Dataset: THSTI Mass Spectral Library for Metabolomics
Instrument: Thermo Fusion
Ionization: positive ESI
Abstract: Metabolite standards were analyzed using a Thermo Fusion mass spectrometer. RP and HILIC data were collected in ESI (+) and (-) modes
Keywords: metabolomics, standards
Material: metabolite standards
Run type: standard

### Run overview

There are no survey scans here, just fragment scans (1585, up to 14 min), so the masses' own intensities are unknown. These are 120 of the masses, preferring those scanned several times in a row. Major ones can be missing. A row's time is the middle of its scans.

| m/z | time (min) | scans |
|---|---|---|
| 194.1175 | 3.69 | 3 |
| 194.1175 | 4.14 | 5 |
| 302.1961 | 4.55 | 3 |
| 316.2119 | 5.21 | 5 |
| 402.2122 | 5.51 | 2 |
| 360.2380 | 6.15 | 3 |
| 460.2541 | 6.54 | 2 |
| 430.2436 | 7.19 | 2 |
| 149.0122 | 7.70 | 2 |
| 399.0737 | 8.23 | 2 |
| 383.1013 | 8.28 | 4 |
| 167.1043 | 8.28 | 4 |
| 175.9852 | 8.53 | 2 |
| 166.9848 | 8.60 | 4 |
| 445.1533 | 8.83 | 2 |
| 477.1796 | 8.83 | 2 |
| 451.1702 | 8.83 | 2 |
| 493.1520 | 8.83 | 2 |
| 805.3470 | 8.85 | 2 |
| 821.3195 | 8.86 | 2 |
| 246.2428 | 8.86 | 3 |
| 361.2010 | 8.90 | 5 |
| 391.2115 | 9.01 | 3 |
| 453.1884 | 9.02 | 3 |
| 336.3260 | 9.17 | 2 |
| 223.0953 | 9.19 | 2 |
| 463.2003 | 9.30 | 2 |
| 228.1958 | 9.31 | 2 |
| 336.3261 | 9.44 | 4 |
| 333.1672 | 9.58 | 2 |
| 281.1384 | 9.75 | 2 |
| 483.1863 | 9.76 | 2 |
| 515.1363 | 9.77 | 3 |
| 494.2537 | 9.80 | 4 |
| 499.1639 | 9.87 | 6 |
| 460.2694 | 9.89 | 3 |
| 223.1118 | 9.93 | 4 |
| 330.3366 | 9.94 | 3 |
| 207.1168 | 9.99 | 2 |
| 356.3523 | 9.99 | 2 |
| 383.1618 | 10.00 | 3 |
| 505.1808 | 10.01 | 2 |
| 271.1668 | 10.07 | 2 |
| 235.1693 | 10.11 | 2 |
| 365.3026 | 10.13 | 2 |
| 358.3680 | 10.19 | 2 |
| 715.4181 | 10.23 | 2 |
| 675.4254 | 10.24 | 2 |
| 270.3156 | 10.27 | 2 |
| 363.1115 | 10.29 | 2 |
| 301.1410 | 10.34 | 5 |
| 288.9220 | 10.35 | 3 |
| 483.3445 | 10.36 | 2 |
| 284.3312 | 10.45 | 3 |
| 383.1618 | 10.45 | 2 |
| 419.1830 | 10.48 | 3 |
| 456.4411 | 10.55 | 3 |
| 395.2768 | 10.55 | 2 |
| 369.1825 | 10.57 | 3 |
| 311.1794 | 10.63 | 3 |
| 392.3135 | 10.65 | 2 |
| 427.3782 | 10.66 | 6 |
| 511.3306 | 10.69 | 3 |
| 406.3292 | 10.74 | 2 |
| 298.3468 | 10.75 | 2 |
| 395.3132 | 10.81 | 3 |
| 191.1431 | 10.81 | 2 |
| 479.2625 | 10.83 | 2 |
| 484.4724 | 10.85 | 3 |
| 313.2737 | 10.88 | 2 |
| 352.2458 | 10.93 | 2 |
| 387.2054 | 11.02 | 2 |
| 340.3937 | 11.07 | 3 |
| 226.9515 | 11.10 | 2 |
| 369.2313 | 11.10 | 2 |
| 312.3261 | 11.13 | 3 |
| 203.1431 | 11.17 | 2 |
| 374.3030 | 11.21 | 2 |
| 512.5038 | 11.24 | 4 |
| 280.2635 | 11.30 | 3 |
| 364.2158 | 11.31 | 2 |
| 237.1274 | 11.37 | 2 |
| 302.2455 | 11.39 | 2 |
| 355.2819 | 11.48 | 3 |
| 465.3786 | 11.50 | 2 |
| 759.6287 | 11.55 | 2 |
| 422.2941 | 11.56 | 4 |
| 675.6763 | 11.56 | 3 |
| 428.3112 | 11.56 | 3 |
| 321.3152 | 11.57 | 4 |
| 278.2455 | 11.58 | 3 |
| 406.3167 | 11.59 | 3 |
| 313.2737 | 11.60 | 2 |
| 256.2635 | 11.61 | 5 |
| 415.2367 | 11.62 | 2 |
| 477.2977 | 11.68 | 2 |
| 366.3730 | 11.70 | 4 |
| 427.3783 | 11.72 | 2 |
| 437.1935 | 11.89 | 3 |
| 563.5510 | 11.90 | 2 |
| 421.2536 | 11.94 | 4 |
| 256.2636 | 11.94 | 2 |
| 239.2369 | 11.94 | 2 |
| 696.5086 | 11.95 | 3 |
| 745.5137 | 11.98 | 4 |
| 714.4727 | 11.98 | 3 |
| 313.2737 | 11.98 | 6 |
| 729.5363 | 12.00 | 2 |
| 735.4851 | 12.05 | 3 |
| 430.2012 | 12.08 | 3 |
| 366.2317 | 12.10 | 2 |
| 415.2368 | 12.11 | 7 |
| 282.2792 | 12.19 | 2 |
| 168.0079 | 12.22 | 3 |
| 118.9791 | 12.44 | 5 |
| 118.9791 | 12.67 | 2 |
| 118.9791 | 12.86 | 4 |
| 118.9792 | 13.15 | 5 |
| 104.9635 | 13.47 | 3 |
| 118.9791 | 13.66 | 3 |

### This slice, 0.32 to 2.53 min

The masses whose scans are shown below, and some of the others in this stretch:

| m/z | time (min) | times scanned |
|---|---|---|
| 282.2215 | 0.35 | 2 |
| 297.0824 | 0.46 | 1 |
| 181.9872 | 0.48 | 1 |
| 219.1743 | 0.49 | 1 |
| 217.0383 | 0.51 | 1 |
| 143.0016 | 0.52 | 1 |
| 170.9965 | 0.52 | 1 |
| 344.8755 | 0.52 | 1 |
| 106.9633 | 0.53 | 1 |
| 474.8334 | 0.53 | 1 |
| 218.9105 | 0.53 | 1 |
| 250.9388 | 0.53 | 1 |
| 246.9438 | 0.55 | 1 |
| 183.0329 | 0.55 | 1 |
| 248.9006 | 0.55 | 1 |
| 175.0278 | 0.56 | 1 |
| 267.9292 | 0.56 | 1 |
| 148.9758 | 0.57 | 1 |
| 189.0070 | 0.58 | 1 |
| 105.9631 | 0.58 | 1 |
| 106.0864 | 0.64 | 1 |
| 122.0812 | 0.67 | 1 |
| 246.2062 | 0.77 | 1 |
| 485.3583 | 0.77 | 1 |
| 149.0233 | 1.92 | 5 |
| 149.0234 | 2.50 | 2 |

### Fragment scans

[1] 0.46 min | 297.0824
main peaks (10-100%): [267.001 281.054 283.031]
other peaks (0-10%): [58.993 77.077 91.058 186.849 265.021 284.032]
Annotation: Probably not a sample metabolite as such: iron adduct ion, FeC10H25O4S+. Estimated probability 0.68.

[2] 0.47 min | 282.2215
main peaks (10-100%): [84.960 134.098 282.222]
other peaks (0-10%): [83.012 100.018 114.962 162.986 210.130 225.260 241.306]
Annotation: Tentative composition C20H28N+.

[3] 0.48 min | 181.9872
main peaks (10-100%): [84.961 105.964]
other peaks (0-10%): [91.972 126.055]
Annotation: Likely inorganic or metal-containing ion. Estimated probability 0.65.

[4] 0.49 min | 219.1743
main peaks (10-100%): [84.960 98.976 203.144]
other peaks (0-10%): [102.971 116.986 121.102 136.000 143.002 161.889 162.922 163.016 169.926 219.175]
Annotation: Tentative composition C15H23O+. This scan alone may not settle the call. Much of the strong signal is not assigned to this ion.

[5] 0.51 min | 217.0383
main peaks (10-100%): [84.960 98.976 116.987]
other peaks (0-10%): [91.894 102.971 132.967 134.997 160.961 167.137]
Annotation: Likely inorganic or metal-containing ion. Estimated probability 0.80.

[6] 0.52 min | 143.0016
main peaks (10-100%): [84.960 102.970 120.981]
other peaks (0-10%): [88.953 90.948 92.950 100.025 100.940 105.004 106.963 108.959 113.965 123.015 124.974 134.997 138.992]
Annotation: Likely inorganic or metal-containing ion. Estimated probability 0.80.

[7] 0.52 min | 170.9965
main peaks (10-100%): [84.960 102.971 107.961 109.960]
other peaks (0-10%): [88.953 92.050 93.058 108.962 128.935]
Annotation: Likely inorganic or metal-containing ion. Estimated probability 0.80.

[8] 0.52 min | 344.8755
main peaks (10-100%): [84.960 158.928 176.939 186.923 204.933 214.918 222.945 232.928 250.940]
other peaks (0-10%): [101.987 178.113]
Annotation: Likely inorganic or metal-containing ion. Estimated probability 0.80.

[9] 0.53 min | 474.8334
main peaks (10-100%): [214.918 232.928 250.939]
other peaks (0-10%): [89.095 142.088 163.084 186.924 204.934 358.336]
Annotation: Likely inorganic or metal-containing ion. Estimated probability 0.80.

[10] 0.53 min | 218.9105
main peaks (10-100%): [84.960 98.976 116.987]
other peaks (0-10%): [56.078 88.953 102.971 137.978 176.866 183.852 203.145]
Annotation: Likely inorganic or metal-containing ion. Estimated probability 0.80.

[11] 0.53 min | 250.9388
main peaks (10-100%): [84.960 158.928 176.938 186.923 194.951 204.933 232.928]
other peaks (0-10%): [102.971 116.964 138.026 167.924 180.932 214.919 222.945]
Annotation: Likely inorganic or metal-containing ion. Estimated probability 0.80.

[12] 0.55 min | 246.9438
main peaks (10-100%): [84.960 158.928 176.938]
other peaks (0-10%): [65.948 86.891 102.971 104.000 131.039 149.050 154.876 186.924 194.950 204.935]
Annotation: Likely inorganic or metal-containing ion. Estimated probability 0.80.

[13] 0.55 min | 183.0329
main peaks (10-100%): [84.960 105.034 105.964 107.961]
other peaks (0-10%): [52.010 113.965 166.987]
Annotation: Likely inorganic or metal-containing ion. Estimated probability 0.80.

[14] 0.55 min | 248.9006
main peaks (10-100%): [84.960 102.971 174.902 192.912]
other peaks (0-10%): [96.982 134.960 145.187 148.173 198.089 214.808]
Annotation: Likely inorganic or metal-containing ion. Estimated probability 0.80.

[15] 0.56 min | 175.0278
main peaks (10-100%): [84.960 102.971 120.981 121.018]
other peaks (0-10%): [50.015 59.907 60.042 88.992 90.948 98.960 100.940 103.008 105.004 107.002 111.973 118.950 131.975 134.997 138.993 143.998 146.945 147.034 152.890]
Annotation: Probably not a sample metabolite as such: calcium adduct ion, CaC5H11O4+. Estimated probability 0.74.

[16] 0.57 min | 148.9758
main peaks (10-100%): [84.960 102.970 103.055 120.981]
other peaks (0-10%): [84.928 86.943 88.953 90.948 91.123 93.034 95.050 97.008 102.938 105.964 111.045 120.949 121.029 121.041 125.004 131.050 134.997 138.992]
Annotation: Likely inorganic or metal-containing ion. Estimated probability 0.80.

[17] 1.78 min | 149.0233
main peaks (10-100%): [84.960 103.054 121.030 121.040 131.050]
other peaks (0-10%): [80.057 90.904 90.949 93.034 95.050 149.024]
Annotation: Tentative composition C8H5O3+. Possibly formed in the source. Much of the strong signal is not assigned to this ion.

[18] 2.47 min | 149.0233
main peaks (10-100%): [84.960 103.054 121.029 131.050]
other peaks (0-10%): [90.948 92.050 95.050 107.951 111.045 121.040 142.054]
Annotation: Tentative composition C8H5O3+. Possibly formed in the source. Much of the strong signal is not assigned to this ion.

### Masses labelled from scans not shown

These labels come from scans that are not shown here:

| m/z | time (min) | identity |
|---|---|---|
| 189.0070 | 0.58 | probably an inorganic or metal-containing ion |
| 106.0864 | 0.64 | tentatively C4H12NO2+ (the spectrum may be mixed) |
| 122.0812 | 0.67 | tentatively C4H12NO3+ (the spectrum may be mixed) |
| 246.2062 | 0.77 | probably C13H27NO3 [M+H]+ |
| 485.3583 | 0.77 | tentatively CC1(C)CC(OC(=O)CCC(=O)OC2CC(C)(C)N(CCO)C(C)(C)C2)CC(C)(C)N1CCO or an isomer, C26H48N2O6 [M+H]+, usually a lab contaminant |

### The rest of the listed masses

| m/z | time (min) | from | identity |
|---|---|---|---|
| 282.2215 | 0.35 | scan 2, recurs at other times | tentatively C20H28N+ (perhaps background, or a peak's tail) |
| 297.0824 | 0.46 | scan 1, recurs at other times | probably an iron adduct ion (perhaps background, or a peak's tail) |
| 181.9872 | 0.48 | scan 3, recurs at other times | probably an inorganic or metal-containing ion (perhaps background, or a peak's tail) |
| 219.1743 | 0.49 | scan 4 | tentatively C15H23O+ (the spectrum may be mixed) |
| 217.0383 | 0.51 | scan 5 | probably an inorganic or metal-containing ion |
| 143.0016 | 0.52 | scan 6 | probably an inorganic or metal-containing ion |
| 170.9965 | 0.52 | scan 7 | probably an inorganic or metal-containing ion |
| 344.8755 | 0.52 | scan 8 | probably an inorganic or metal-containing ion |
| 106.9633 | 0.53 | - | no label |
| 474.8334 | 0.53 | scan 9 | probably an inorganic or metal-containing ion |
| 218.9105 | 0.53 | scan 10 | probably an inorganic or metal-containing ion |
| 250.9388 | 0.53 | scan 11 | probably an inorganic or metal-containing ion |
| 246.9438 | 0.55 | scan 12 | probably an inorganic or metal-containing ion |
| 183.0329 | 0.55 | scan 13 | probably an inorganic or metal-containing ion |
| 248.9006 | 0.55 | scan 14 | probably an inorganic or metal-containing ion |
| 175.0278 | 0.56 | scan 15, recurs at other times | probably a calcium adduct ion (perhaps background, or a peak's tail) |
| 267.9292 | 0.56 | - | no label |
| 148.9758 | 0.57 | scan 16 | probably an inorganic or metal-containing ion |
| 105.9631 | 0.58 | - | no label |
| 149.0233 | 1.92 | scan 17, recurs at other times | tentatively C8H5O3+ (the spectrum may be mixed) (perhaps background, or a peak's tail) |
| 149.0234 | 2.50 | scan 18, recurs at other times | tentatively C8H5O3+ (the spectrum may be mixed) (perhaps background, or a peak's tail) |